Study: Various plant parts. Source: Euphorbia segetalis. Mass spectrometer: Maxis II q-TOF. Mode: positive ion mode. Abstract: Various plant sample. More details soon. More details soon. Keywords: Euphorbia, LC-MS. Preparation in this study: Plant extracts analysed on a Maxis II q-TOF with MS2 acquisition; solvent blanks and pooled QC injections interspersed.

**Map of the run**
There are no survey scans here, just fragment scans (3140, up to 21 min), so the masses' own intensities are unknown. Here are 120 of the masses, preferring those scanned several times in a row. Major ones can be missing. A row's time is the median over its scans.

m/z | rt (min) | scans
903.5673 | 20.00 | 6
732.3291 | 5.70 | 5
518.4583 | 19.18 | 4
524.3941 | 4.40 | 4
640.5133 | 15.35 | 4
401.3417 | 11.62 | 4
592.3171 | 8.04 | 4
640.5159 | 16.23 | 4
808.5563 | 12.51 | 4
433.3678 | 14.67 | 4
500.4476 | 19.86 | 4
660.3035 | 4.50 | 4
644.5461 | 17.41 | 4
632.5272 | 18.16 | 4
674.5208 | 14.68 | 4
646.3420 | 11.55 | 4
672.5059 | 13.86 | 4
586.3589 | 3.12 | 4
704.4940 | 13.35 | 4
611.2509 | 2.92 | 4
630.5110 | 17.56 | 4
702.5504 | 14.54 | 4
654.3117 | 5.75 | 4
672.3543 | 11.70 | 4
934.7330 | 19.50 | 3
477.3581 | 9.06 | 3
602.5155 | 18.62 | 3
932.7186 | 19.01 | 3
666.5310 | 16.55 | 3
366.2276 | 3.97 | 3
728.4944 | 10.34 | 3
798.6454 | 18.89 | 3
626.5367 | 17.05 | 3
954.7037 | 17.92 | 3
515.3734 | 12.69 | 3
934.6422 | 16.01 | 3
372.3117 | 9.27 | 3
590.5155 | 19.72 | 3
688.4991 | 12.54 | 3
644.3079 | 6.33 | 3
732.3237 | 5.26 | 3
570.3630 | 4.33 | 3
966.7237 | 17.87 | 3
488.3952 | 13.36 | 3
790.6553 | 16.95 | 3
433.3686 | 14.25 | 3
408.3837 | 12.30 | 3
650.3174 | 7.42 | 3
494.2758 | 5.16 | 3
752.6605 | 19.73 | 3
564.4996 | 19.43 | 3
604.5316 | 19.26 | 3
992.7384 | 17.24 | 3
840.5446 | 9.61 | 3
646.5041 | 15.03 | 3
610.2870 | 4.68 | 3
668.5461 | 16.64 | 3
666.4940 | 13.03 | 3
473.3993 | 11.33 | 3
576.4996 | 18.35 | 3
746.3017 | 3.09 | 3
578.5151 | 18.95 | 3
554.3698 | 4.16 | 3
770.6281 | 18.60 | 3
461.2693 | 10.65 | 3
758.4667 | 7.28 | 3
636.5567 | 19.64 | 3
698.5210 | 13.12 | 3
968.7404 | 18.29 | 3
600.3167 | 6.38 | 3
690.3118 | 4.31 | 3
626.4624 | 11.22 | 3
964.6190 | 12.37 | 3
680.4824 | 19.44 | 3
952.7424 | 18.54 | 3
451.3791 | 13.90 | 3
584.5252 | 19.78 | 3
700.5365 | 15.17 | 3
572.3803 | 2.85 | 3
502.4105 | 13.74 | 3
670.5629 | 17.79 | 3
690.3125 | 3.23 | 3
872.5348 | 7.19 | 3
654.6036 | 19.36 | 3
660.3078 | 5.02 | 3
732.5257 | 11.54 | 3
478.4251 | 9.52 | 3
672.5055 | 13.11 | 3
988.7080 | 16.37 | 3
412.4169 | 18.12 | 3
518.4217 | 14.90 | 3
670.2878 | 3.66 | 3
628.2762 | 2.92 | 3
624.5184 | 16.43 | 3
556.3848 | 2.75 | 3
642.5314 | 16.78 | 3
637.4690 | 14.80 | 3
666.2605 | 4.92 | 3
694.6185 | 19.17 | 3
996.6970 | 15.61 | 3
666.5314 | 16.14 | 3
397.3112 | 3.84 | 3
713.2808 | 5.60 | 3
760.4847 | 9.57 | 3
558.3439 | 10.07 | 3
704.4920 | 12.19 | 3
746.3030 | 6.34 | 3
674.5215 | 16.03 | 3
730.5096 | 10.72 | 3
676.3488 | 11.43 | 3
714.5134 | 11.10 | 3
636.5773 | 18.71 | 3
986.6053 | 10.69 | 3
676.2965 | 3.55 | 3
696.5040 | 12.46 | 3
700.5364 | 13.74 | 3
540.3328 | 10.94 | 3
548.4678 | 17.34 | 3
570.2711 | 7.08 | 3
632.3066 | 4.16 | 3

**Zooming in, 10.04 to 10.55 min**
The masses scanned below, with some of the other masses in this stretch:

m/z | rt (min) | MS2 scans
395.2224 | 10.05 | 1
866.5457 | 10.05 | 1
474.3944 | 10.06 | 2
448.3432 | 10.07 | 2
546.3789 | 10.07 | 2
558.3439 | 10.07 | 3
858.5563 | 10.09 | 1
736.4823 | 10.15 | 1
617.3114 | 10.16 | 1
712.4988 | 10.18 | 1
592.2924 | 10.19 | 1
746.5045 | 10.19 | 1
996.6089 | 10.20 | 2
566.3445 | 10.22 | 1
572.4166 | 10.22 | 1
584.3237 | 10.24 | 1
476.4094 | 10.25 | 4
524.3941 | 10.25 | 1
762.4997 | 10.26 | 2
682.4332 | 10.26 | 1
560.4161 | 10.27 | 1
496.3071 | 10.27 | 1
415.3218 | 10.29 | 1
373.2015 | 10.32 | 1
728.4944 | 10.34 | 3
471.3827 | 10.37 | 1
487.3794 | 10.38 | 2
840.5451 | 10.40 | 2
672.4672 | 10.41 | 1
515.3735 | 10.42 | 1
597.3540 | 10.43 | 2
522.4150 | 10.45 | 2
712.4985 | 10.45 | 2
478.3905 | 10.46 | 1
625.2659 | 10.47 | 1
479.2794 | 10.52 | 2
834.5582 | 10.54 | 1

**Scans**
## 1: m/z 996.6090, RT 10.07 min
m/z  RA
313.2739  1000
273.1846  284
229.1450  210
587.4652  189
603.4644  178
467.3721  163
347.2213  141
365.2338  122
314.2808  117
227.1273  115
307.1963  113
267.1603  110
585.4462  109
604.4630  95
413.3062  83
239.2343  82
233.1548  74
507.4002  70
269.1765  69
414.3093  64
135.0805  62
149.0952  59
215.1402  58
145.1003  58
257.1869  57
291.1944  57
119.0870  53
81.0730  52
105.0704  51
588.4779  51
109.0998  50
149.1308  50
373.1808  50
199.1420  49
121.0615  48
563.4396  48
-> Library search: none. No formula scored well. By mass alone: 145.1003 C11H13+, 135.0805 C9H11O+.

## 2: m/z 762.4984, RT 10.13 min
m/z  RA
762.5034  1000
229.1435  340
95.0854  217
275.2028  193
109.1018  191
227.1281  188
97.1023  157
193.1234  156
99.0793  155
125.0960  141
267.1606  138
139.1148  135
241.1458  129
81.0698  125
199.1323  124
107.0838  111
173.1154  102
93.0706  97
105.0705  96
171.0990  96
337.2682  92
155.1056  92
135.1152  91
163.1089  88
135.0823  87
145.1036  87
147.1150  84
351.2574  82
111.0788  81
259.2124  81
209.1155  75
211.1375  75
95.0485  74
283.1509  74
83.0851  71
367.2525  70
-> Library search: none. No formula scored well. By mass alone: 125.0960 C8H13O+, 95.0854 C7H11+, 83.0851 C6H11+, 81.0698 C6H9+.

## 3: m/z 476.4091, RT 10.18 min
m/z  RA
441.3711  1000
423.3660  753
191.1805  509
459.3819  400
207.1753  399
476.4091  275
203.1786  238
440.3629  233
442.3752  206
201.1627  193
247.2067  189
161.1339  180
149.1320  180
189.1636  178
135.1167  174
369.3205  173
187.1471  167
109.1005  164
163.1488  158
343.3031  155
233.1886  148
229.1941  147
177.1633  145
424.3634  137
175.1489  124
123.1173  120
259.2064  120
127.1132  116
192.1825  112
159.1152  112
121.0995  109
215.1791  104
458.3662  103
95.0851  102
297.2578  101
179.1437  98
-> Ion C30H54NO3+, likely [M+NH4]+ of C30H50O3; structure open.

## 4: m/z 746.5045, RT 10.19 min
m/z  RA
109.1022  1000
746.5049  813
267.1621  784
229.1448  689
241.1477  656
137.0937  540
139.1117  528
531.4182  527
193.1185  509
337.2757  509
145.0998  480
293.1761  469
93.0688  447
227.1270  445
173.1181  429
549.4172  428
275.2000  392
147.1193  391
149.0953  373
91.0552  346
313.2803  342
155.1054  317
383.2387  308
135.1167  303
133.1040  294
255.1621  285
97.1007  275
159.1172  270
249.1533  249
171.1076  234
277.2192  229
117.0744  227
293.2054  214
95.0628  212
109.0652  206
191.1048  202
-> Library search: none. No formula scored well. By mass alone: 159.1172 C12H15+, 139.1117 C9H15O+, 135.1167 C10H15+, 109.0652 C7H9O+, 97.1007 C7H13+.

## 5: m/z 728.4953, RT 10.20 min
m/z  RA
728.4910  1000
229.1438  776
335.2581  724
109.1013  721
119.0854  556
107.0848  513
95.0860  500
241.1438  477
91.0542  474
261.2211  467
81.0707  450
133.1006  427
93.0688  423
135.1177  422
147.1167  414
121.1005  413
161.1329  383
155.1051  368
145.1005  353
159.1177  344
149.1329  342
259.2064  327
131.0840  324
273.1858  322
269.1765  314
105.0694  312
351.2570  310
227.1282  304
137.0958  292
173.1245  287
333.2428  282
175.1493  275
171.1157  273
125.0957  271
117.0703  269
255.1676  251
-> Tentative composition C39H70NO11+. This scan alone may not settle the call.
Peak formulas, by exact mass: 91.0542: C7H7+ | 93.0688: C7H9+ | 95.0860: C7H11+ | 105.0694: C8H9+ | 107.0848: C8H11+ | 109.1013: C8H13+ | 117.0703: C9H9+ | 119.0854: C9H11+ | 125.0957: C8H13O+ | 137.0958: C9H13O+ | 145.1005: C11H13+ | 147.1167: C11H15+ | 149.1329: C11H17+ | 161.1329: C12H17+ | 171.1157: C13H15+ | 227.1282: C12H19O4+ | 229.1438: C12H21O4+ | 241.1438: C13H21O4+ | 261.2211: C18H29O+ | 269.1765: C18H23NO+• | 333.2428: C21H33O3+ | 335.2581: C21H35O3+ | 728.4910: C39H70NO11+ (precursor)

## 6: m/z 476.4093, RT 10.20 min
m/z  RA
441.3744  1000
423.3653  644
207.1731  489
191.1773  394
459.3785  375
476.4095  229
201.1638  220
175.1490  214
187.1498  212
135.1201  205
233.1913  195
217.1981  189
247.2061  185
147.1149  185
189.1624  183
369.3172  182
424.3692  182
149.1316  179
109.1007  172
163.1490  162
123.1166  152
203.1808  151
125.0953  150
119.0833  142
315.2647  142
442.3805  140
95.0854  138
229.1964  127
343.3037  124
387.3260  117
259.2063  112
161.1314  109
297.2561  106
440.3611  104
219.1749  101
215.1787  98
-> Composition C30H54NO3+; not identified further. This scan alone may not settle the call.

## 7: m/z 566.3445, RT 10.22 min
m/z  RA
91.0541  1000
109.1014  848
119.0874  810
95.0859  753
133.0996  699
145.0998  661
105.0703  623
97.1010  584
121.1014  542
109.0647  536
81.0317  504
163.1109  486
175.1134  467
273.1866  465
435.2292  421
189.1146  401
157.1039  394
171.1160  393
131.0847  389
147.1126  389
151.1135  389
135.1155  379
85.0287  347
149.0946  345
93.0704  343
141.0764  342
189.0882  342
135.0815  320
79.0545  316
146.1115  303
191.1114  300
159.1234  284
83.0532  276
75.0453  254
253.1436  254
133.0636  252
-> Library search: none. No formula scored well. By mass alone: 171.1160 C13H15+, 159.1234 C6H15N4O+, 147.1126 C6H15N2O2+, 141.0764 C5H9N4O+, 131.0847 C10H11+, 109.1014 C8H13+, 109.0647 C7H9O+, 105.0703 C8H9+, 97.1010 C7H13+, 95.0859 C7H11+, 93.0704 C7H9+, 91.0541 C7H7+, 85.0287 C4H5O2+, 79.0545 C6H7+.

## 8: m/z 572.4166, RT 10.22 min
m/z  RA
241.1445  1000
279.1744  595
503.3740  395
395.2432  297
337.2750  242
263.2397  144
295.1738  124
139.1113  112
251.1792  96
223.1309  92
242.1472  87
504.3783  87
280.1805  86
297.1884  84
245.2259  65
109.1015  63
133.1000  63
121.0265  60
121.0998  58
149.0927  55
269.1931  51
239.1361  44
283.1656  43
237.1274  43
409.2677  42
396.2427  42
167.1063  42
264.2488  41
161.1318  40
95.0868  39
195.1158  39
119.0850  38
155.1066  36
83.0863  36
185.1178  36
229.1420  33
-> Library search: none. No formula scored well. By mass alone: 139.1113 C9H15O+, 109.1015 C8H13+.

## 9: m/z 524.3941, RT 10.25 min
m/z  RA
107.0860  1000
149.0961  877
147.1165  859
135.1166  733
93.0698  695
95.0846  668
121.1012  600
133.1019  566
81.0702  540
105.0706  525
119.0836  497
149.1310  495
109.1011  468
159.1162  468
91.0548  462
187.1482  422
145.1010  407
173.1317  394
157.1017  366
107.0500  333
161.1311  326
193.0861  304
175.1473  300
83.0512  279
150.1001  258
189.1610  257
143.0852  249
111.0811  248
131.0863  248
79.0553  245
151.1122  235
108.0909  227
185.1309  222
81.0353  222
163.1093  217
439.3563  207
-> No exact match. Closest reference: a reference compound, CCC1C(O)C2C(CC(O)C3(C)C(C(C)CC(C)C(=O)O)CCC23)C2(C)CCC(O)CC12 ([M+NH4]+ 468.3684), shifted by +56.0262 (+C3H4O). Ion C30H54NO6+, neutral C30H50O6. The formula is firmer than the structure.
Peak formulas, by exact mass: 81.0702: C6H9+ | 91.0548: C7H7+ | 93.0698: C7H9+ | 95.0846: C7H11+ | 107.0860: C8H11+ | 109.1011: C8H13+ | 111.0811: C7H11O+ | 135.1166: C10H15+ | 143.0852: C11H11+ | 145.1010: C11H13+ | 147.1165: C11H15+ | 149.0961: C10H13O+ | 151.1122: C10H15O+ | 157.1017: C12H13+ | 159.1162: C12H15+ | 161.1311: C12H17+ | 173.1317: C13H17+ | 175.1473: C13H19+ | 187.1482: C14H19+

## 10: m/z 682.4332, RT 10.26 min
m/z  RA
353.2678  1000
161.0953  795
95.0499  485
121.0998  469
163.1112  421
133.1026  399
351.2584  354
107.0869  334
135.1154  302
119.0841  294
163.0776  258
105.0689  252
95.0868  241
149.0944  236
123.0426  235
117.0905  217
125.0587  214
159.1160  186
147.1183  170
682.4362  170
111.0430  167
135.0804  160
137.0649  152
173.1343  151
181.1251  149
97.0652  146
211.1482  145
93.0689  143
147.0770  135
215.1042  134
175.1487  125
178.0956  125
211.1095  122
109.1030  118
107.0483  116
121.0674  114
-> Tentative composition C40H60NO8+.

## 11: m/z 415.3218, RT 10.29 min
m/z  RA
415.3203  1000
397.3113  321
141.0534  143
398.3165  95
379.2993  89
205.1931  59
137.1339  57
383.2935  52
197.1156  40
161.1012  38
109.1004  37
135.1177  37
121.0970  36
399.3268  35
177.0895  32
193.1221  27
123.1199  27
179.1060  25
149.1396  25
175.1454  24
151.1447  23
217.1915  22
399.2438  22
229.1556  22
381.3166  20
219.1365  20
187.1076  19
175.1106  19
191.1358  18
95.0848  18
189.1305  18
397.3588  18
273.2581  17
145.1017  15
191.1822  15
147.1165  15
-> Composition C27H43O3+; not identified further.

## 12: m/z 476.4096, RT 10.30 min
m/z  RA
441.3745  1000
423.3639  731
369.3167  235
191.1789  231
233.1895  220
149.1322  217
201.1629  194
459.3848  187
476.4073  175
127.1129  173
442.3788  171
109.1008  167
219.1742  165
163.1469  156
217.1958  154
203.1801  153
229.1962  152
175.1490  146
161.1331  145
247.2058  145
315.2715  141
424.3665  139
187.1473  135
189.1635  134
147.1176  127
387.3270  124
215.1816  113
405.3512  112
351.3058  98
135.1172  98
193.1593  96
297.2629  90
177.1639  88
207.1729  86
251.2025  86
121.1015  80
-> Composition C30H54NO3+; not identified further. This scan alone may not settle the call.

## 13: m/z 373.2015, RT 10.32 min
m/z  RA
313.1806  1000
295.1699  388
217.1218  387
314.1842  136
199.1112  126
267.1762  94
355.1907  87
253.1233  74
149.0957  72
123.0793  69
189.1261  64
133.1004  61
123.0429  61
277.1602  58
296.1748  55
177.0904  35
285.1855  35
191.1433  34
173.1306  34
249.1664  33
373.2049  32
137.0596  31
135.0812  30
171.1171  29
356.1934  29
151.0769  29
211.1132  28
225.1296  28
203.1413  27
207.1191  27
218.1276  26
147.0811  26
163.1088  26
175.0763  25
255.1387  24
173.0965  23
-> Ion C22H29O5+, likely [M+H]+ of C22H28O5; structure open.
Peak formulas, by exact mass: 123.0429: C7H7O2+ | 123.0793: C8H11O+ | 149.0957: C10H13O+ | 189.1261: C13H17O+ | 199.1112: C14H15O+ | 217.1218: C14H17O2+ | 295.1699: C20H23O2+ loss of C2H6O3 | 313.1806: C20H25O3+ loss of C2H4O2 | 355.1907: C22H27O4+ loss of H2O

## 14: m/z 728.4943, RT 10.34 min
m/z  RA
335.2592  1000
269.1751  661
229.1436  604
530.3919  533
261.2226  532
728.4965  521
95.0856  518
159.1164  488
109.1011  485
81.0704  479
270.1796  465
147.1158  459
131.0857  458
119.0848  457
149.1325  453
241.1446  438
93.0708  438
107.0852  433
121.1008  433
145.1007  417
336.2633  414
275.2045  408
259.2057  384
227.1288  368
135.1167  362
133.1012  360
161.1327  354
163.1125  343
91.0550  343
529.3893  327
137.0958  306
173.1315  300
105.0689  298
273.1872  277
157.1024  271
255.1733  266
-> Tentative composition C39H70NO11+. This scan alone may not settle the call.
Peak formulas, by exact mass: 81.0704: C6H9+ | 91.0550: C7H7+ | 95.0856: C7H11+ | 105.0689: C8H9+ | 107.0852: C8H11+ | 109.1011: C8H13+ | 119.0848: C9H11+ | 131.0857: C10H11+ | 135.1167: C10H15+ | 137.0958: C9H13O+ | 145.1007: C11H13+ | 147.1158: C11H15+ | 149.1325: C11H17+ | 159.1164: C12H15+ | 161.1327: C12H17+ | 173.1315: C13H17+ | 229.1436: C12H21O4+ | 241.1446: C16H19NO+• | 255.1733: C18H23O+ | 259.2057: C18H27O+ | 269.1751: C15H25O4+ | 335.2592: C24H33N+• | 728.4965: C39H70NO11+ (precursor)

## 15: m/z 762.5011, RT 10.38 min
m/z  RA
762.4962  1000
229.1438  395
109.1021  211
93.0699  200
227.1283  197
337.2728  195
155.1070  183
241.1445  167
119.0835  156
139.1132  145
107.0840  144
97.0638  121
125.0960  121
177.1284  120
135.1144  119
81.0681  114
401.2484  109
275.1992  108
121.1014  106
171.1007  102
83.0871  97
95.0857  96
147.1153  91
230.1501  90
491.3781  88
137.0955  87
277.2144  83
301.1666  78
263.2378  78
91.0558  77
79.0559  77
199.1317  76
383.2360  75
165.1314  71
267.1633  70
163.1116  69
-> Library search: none. No formula scored well. By mass alone: 163.1116 C11H15O+, 155.1070 C9H15O2+, 125.0960 C8H13O+, 95.0857 C7H11+, 93.0699 C7H9+.

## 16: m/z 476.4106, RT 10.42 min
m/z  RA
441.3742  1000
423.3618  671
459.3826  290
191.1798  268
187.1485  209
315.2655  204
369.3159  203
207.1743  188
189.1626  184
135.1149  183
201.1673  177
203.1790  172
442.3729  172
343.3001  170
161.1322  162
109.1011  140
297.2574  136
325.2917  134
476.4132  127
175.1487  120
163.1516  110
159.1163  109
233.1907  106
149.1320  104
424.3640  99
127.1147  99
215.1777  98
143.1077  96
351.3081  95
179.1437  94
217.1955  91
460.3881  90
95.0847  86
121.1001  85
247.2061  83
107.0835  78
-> Ion C30H54NO3+, likely [M+NH4]+ of C30H50O3; structure open.
Peak formulas, by exact mass: 95.0847: C7H11+ | 109.1011: C8H13+ | 149.1320: C11H17+ | 159.1163: C12H15+ | 161.1322: C12H17+ | 175.1487: C13H19+ | 187.1485: C14H19+ | 189.1626: C14H21+ | 191.1798: C14H23+ | 203.1790: C15H23+ | 207.1743: C14H23O+ | 217.1955: C16H25+ | 247.2061: C17H27O+ | 343.3001: C24H39O+ | 423.3618: C30H47O+ loss of 2 H2O + NH3 | 459.3826: C30H51O3+ loss of NH3 | 476.4132: C30H54NO3+ (precursor)

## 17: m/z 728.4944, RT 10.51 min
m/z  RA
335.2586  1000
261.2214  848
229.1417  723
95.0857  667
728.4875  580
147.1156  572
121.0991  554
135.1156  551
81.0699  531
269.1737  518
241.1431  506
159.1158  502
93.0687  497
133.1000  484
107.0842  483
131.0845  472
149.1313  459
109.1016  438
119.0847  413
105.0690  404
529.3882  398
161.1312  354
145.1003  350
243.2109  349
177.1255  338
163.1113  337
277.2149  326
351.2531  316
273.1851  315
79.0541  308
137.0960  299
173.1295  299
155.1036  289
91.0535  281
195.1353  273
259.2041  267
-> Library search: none. No formula scored well. By mass alone: 163.1113 C11H15O+, 159.1158 C12H15+, 145.1003 C11H13+, 137.0960 C9H13O+, 131.0845 C10H11+, 119.0847 C9H11+, 109.1016 C8H13+, 105.0690 C8H9+, 95.0857 C7H11+, 91.0535 C7H7+, 81.0699 C6H9+, 79.0541 C6H7+.

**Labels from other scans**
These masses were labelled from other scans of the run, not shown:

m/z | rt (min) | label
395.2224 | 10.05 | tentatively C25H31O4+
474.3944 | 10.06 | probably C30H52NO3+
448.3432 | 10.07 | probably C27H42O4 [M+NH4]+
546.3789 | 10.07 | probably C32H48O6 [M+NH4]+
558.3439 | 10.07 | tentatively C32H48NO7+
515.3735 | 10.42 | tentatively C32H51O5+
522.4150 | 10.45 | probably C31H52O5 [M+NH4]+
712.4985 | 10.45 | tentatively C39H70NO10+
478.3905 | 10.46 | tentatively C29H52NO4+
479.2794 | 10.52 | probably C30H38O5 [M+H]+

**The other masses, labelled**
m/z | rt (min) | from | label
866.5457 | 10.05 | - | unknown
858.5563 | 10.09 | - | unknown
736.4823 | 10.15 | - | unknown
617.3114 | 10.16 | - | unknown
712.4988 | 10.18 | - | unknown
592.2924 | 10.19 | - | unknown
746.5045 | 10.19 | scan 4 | unknown
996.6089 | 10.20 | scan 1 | unknown
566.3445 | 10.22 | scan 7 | unknown
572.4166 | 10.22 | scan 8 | unknown
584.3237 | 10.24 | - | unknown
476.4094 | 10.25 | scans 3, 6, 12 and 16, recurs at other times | probably C30H50O3 [M+NH4]+ (perhaps background, or a peak's tail)
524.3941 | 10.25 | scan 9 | probably C30H50O6 [M+NH4]+
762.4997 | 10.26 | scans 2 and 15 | unknown
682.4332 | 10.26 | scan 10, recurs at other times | tentatively C40H60NO8+ (perhaps background, or a peak's tail)
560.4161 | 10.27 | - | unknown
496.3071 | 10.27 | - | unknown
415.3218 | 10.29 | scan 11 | probably C27H43O3+
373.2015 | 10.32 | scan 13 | probably C22H28O5 [M+H]+
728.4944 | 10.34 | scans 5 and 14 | tentatively C39H70NO11+
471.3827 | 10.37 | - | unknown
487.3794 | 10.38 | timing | probably [M+H-H2O]+ of the molecule that gives 522.4150 (C31H52O5)
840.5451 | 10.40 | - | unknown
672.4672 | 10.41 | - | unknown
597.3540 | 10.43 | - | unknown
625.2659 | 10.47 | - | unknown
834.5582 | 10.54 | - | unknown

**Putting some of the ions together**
- At 10.45 min, 2 masses probably come from one molecule, C31H52O5: 522.4150 [M+NH4]+ and 487.3794 [M+H-H2O]+.